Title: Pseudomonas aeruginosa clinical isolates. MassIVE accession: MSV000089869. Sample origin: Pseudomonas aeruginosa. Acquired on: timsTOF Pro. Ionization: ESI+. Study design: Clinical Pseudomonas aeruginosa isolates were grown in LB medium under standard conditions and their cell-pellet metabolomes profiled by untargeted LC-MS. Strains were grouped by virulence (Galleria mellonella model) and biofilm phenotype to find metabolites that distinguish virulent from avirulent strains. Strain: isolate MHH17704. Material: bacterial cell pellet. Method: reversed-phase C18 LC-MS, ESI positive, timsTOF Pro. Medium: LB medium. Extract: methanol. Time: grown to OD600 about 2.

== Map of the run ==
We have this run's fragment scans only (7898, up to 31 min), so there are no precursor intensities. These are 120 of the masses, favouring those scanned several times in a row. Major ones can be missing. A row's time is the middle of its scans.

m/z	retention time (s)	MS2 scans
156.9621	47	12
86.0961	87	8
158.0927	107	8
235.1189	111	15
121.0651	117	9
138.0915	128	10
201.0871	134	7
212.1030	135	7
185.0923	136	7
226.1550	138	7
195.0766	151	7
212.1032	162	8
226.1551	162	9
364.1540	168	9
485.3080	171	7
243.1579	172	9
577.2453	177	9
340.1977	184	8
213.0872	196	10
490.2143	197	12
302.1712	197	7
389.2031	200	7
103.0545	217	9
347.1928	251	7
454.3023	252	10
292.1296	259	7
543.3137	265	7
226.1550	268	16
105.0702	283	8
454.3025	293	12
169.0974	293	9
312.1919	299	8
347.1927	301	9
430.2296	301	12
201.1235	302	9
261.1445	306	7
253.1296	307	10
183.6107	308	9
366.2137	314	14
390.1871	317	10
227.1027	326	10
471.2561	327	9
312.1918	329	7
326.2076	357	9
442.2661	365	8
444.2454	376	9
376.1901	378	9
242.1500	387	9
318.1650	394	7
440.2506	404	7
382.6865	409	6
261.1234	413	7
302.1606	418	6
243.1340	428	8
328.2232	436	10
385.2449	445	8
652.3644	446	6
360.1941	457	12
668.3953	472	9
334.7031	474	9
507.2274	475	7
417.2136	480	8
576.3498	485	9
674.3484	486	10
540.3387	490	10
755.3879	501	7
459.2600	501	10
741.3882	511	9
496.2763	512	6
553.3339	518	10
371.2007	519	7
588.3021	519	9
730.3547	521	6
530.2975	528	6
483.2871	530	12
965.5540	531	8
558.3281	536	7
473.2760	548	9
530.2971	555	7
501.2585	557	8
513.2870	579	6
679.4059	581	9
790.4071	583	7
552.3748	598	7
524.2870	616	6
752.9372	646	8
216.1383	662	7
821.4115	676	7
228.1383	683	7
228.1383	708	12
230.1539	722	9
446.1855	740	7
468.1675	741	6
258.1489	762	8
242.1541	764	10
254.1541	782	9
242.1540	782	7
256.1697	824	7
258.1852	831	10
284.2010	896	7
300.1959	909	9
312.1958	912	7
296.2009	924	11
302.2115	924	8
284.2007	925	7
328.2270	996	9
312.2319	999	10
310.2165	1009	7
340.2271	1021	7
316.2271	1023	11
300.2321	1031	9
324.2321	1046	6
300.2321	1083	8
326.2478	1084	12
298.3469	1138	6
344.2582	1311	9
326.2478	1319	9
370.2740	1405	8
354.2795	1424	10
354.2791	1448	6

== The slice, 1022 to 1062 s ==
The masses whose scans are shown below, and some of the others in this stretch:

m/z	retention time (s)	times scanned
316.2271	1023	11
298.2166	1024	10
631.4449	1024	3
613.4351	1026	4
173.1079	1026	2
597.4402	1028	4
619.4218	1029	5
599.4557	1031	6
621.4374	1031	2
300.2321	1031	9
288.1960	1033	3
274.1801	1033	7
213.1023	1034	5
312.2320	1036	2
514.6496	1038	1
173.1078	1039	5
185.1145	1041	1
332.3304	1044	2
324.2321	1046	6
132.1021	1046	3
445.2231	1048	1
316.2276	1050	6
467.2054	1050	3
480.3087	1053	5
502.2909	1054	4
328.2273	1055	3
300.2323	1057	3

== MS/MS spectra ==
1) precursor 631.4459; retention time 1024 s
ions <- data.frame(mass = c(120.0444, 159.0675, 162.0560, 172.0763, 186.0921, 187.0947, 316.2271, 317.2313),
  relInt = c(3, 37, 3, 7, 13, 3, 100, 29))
Ion C40H59N2O4+, likely [2M+H]+ of C20H29NO2; structure open. Another ion of the same compound would help confirm this. (p = 0.72).
Assigned peaks: 316.2271 C20H30NO2+ | 186.0921 C12H12NO+ | 172.0763 C11H10NO+ | 159.0675 C10H9NO+•

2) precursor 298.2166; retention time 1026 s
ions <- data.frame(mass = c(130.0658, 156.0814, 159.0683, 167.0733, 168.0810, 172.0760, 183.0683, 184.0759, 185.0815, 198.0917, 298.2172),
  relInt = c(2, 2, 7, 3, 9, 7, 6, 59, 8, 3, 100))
Candidate ion formulas, none certain: C20H28NO+, score 0.85. Top candidate: [M+H]+ of C20H27NO. Under C20H28NO+: peaks explained: 198.0917 C13H12NO+, 184.0759 C12H10NO+, 172.0760 C11H10NO+, 168.0810 C12H10N+.

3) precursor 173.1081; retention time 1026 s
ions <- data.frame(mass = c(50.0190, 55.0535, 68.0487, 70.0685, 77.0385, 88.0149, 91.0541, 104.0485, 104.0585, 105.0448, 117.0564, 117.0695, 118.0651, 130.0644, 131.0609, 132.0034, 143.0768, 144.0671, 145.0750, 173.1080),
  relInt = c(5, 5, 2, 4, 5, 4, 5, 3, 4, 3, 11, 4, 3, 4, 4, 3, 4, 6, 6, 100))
Tentative composition C11H13N2+. This scan alone may not settle the call.

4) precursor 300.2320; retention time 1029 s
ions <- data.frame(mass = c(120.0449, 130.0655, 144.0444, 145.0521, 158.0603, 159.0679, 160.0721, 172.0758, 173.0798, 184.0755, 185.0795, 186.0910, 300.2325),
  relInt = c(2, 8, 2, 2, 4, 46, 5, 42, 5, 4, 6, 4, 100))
Tentatively 2-Undecyl-4(1H)-quinolinone, CCCCCCCCCCCc1cc(=O)c2ccccc2[nH]1 or a related isomer (C20H29NO, [M+H]+). (p = 0.58). Likely class: Quinolines and derivatives.
Assigned peaks: 300.2325 C20H30NO+ precursor | 186.0910 C12H12NO+ | 172.0758 C11H10NO+ | 159.0679 C10H9NO+• | 158.0603 C10H8NO+ | 130.0655 C9H8N+ | 120.0449 C7H6NO+

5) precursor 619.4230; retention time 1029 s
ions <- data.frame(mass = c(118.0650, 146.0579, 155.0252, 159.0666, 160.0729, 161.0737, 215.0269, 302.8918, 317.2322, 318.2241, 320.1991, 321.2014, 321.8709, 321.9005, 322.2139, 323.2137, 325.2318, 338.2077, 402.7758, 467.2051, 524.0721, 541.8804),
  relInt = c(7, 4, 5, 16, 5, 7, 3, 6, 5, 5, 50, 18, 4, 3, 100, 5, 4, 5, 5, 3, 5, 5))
Fragments with one fitting formula: 159.0666 C8H7N4+, 118.0650 C8H8N+.

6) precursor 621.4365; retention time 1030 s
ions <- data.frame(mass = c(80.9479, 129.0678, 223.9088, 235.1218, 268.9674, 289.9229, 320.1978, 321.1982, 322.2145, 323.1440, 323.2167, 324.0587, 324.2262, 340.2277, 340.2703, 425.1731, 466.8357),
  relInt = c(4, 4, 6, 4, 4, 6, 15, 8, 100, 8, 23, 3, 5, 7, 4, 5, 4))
Elutes with scan 4, and the two masses fit one molecule, C20H29NO, as [M+H]+ there and [2M+Na]+ here. So this ion is probably C40H58N2NaO2+.
Assigned peaks: 340.2277 C22H30NO2+ | 323.1440 C24H19O+ | 322.2145 C20H29NNaO+ | 320.1978 C20H27NNaO+

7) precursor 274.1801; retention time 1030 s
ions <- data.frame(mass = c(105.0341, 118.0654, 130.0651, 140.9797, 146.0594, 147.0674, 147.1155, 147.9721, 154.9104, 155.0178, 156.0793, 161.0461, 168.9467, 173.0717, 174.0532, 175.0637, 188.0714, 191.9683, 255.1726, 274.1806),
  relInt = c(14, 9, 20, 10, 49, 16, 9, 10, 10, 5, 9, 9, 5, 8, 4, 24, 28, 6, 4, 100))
Ion C17H24NO2+, likely [M+H]+ of C17H23NO2; structure open. (p = 0.90).
Assigned peaks: 274.1806 C17H24NO2+ precursor | 188.0714 C11H10NO2+ (C6H14 lost) | 175.0637 C10H9NO2+• | 147.0674 C9H9NO+• | 146.0594 C9H8NO+ | 130.0651 C9H8N+ | 118.0654 C8H8N+ | 105.0341 C7H5O+

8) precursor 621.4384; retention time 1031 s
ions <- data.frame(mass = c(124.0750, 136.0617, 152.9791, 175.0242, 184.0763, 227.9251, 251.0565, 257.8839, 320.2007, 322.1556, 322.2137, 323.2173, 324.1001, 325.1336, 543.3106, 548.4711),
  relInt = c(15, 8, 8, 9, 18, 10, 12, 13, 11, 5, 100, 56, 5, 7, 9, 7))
Appears at about the same time as scan 4, and together they fit one molecule, C20H29NO, as [M+H]+ there and [2M+Na]+ here. So this ion is probably C40H58N2NaO2+.
Assigned peaks: 324.1001 C20H15NNaO2+ | 322.2137 C20H29NNaO+ | 320.2007 C22H26NO+ | 184.0763 C12H10NO+ | 124.0750 C7H10NO+

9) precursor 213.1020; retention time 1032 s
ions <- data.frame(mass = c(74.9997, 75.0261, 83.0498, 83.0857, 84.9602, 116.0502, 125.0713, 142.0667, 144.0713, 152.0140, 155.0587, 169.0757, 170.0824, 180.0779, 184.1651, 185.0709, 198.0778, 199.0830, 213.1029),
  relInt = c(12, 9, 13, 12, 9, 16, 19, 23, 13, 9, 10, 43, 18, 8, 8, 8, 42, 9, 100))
Ion C13H13N2O+, likely [M+H]+ of C13H12N2O; structure open.

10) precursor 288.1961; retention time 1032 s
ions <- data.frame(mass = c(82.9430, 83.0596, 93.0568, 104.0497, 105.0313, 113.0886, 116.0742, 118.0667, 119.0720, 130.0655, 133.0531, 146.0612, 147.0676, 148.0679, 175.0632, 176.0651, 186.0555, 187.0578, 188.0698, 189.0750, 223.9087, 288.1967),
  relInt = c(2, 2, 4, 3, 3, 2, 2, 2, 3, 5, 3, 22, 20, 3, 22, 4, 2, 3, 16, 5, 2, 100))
Composition C18H26NO2+; not identified further. This scan alone may not settle the call. (p = 0.96).
Assigned peaks: 288.1967 C18H26NO2+ precursor | 175.0632 C10H9NO2+• | 147.0676 C9H9NO+• | 146.0612 C9H8NO+ | 133.0531 C8H7NO+• | 130.0655 C9H8N+ | 104.0497 C7H6N+ | 93.0568 C6H7N+•

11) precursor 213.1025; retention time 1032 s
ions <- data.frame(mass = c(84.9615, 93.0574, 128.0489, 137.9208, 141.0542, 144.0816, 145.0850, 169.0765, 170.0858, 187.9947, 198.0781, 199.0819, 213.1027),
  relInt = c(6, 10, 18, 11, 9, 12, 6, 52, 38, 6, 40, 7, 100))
Likely Harmine, COc1ccc2c(c1)[nH]c1c(C)nccc12 (C13H12N2O, [M+H]+). (p = 0.83).
Assigned peaks: 213.1027 C13H13N2O+ precursor | 198.0781 C12H10N2O+• | 169.0765 C11H9N2+ (C2H4O lost) | 144.0816 C10H10N+ (C3H3NO lost) | 128.0489 C9H6N+ (C4H7NO lost) | 93.0574 C6H7N+•
Structure candidates for C13H12N2O [M+H]+, most likely first: Harmine, COc1ccc2c(c1)[nH]c1c(C)nccc12: 0.83 | not listed: 0.17

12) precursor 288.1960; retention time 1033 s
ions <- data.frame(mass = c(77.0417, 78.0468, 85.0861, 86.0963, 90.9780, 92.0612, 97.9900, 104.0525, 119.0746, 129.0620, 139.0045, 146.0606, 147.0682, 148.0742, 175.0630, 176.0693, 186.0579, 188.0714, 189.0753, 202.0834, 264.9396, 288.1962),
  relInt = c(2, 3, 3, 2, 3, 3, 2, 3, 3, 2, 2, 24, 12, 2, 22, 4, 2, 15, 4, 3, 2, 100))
Composition C18H26NO2+; not identified further. This scan alone may not settle the call. (p = 0.96).
Assigned peaks: 288.1962 C18H26NO2+ precursor | 188.0714 C11H10NO2+ | 175.0630 C10H9NO2+• | 147.0682 C9H9NO+• | 146.0606 C9H8NO+ | 92.0612 C7H8+• | 86.0963 C5H12N+ | 78.0468 C6H6+•

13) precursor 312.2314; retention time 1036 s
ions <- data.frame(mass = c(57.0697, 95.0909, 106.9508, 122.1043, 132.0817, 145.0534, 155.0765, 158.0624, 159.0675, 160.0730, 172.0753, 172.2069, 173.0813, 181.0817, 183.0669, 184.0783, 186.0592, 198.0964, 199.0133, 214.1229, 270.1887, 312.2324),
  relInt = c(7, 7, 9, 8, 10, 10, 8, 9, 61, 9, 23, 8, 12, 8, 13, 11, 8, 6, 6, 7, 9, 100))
Tentative composition C21H30NO+. This scan alone may not settle the call.

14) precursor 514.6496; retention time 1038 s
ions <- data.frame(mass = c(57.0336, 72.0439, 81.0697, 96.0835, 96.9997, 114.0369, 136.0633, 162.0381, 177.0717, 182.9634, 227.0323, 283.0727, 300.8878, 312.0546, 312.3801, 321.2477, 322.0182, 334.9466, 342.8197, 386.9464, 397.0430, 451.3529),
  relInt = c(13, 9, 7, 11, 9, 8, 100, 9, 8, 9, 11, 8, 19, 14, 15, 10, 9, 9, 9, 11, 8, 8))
Fragments with one fitting formula: 81.0697 C6H9+, 72.0439 C3H6NO+, 57.0336 C3H5O+.

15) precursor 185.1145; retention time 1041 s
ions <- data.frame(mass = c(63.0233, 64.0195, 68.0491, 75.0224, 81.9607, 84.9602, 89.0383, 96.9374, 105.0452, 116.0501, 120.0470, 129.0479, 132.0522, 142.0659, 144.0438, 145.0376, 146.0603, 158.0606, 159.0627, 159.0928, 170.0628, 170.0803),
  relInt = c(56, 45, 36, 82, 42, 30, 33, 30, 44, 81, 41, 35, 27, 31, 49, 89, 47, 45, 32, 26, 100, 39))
No annotation.

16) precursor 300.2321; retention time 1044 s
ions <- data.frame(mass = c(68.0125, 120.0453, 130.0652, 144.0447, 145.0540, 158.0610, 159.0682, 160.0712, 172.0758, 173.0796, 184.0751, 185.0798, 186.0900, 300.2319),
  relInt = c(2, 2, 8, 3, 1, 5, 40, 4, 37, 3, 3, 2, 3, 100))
Tentatively 2-Undecyl-4(1H)-quinolinone, CCCCCCCCCCCc1cc(=O)c2ccccc2[nH]1 or a related isomer (C20H29NO, [M+H]+). (p = 0.58).
Assigned peaks: 300.2319 C20H30NO+ precursor | 172.0758 C11H10NO+ | 159.0682 C10H9NO+• | 158.0610 C10H8NO+ | 144.0447 C9H6NO+ | 130.0652 C9H8N+ | 68.0125 C3H2NO+

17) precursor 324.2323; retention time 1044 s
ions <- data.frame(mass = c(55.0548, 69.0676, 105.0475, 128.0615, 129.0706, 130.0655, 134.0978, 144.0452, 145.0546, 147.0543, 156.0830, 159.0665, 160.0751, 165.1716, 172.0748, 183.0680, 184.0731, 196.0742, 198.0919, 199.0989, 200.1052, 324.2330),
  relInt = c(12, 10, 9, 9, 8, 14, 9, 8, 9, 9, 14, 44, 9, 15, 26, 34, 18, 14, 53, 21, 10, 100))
Fragments with one fitting formula: 130.0655 C9H8N+, 129.0706 C10H9+, 55.0548 C4H7+.

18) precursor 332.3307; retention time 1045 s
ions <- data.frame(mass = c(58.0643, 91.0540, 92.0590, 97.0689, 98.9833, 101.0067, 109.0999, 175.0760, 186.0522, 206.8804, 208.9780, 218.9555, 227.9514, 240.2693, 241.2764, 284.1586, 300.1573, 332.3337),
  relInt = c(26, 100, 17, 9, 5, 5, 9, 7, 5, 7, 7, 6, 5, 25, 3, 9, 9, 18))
Tentatively Benzyl-dimethyl-tetradecylammonium, CCCCCCCCCCCCCC[N+](C)(C)Cc1ccccc1 or a related isomer (C23H42N, [M]+). This spectrum alone may not be enough to confirm it. (p = 0.53).
Assigned peaks: 332.3337 C23H42N+ precursor | 240.2693 C16H34N+ (C7H8 lost) | 91.0540 C7H7+ | 58.0643 C3H8N+

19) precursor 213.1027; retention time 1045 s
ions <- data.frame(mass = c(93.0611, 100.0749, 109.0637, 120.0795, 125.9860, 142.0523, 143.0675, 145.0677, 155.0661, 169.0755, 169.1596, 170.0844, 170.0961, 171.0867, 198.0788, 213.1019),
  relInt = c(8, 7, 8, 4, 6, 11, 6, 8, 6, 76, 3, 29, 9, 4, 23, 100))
Likely Harmine, COc1ccc2c(c1)[nH]c1c(C)nccc12 or a close isomer (C13H12N2O, [M+H]+). (p = 0.72).
Assigned peaks: 213.1019 C13H13N2O+ precursor | 198.0788 C12H10N2O+• | 170.0961 C12H12N+ (HNCO lost) | 170.0844 C11H10N2+• | 169.0755 C11H9N2+ (C2H4O lost) | 142.0523 C9H6N2+•
Structure candidates for C13H12N2O [M+H]+, most likely first: Harmine, COc1ccc2c(c1)[nH]c1c(C)nccc12: 0.36 | 4-Methoxy-1-methyl-9h-pyrido[3,4-b]indole, COc1cnc(C)c2[nH]c3ccccc3c12: 0.12 | 6-Methoxyharman, COc1ccc2[nH]c3c(C)nccc3c2c1: 0.07 | not listed: 0.45

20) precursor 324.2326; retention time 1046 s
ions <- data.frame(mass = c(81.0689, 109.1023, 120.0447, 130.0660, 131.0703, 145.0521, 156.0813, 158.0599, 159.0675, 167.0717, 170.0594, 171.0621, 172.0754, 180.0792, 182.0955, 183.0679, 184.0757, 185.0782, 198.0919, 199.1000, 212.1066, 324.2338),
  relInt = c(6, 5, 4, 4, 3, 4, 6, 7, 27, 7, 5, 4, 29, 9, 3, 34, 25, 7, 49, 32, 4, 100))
Formula only (level 4): ion C22H30NO+; adduct uncertain.
Assigned peaks: 324.2338 C22H30NO+ precursor | 212.1066 C14H14NO+ | 199.1000 C13H13NO+• | 198.0919 C13H12NO+ | 184.0757 C12H10NO+ | 183.0679 C12H9NO+• | 172.0754 C11H10NO+ | 170.0594 C11H8NO+ | 159.0675 C10H9NO+• | 158.0599 C10H8NO+ | 156.0813 C11H10N+ | 130.0660 C9H8N+ | 120.0447 C7H6NO+ | 109.1023 C8H13+

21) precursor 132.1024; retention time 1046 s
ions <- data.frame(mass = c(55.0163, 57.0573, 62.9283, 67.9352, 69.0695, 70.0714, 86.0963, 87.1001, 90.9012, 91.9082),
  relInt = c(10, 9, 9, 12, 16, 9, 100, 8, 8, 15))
Ion C6H14NO2+, likely [M+H]+ of C6H13NO2; structure open. (p = 0.86). Likely class: Carboxylic acids and derivatives. This scan alone may not settle the call.
Assigned peaks: 86.0963 C5H12N+ (CH2O2 lost) | 69.0695 C5H9+ (CH5NO2 lost)
Structure candidates for C6H13NO2 [M+H]+, most likely first: Leucine, CC(C)CC(N)C(=O)O: 0.42 | Isoleucine, CCC(C)C(N)C(=O)O: 0.06 | not listed: 0.52

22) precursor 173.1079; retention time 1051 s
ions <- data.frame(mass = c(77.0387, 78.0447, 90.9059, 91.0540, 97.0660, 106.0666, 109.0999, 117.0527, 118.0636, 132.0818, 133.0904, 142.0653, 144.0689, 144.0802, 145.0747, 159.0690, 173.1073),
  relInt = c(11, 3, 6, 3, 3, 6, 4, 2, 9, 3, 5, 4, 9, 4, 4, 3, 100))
Tentative composition C11H13N2+. This scan alone may not settle the call.

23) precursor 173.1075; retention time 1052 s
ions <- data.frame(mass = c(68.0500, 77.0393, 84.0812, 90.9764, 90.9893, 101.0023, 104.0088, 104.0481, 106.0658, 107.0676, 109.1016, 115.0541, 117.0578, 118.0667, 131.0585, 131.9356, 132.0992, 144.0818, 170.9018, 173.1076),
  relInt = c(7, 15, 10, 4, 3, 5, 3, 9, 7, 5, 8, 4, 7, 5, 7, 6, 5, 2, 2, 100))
Tentative composition C11H13N2+.

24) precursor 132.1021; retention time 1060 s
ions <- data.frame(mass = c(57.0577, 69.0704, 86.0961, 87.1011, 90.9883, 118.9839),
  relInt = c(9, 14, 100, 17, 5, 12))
Tentatively Isoleucine, CCC(C)C(N)C(=O)O or a related isomer (C6H13NO2, [M+H]+). (p = 0.55).
Assigned peaks: 86.0961 C5H12N+ (CH2O2 lost) | 69.0704 C5H9+ (CH5NO2 lost)

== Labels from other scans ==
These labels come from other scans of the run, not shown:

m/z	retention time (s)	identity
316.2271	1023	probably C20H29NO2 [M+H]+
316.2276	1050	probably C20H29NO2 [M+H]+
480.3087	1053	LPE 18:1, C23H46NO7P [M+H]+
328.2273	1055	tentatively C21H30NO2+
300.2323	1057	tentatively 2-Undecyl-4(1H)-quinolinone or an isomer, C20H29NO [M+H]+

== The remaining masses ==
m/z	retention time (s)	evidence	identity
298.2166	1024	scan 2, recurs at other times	unassigned (perhaps background, or a peak's tail)
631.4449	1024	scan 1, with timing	probably [2M+H]+ of the molecule that gives 316.2271 (C20H29NO2)
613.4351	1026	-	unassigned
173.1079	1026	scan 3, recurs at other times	tentatively C11H13N2+ (perhaps background, or a peak's tail)
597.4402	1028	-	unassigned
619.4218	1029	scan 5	unassigned
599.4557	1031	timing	probably [2M+H]+ of the molecule that gives 300.2321 (tentatively 2-Undecyl-4(1H)-quinolinone or an isomer)
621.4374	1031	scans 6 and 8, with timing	probably [2M+Na]+ of the molecule that gives 300.2321 (tentatively 2-Undecyl-4(1H)-quinolinone or an isomer)
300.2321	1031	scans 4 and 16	tentatively 2-Undecyl-4(1H)-quinolinone or an isomer, C20H29NO [M+H]+
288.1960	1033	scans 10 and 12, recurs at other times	probably C18H26NO2+ (perhaps background, or a peak's tail)
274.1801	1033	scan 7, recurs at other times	probably C17H23NO2 [M+H]+ (perhaps background, or a peak's tail)
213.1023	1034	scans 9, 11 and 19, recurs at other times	likely Harmine, C13H12N2O [M+H]+ (perhaps background, or a peak's tail)
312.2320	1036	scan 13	tentatively C21H30NO+
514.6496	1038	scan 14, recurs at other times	unassigned (perhaps background, or a peak's tail)
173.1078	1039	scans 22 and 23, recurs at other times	tentatively C11H13N2+ (perhaps background, or a peak's tail)
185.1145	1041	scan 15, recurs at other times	unassigned (perhaps background, or a peak's tail)
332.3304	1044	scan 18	tentatively Benzyl-dimethyl-tetradecylammonium or an isomer, C23H42N [M]+, usually a lab contaminant
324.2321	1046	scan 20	C22H30NO+
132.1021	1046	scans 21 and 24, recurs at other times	tentatively Isoleucine or an isomer, C6H13NO2 [M+H]+ (perhaps background, or a peak's tail)
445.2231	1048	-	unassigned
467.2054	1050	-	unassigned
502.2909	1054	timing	probably [M+Na]+ of the molecule that gives 480.3087 (LPE 18:1)

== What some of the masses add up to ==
- At 1023 s, 2 masses probably come from one molecule, C20H29NO2: 316.2271 [M+H]+ and 631.4449 [2M+H]+.
- At 1031 s, 3 masses probably come from one molecule, tentatively 2-Undecyl-4(1H)-quinolinone or an isomer (C20H29NO): 300.2321 [M+H]+, 599.4557 [2M+H]+ and 621.4374 [2M+Na]+.
- At 1053 s, 2 masses probably come from one molecule, LPE 18:1 (C23H46NO7P): 480.3087 [M+H]+ and 502.2909 [M+Na]+.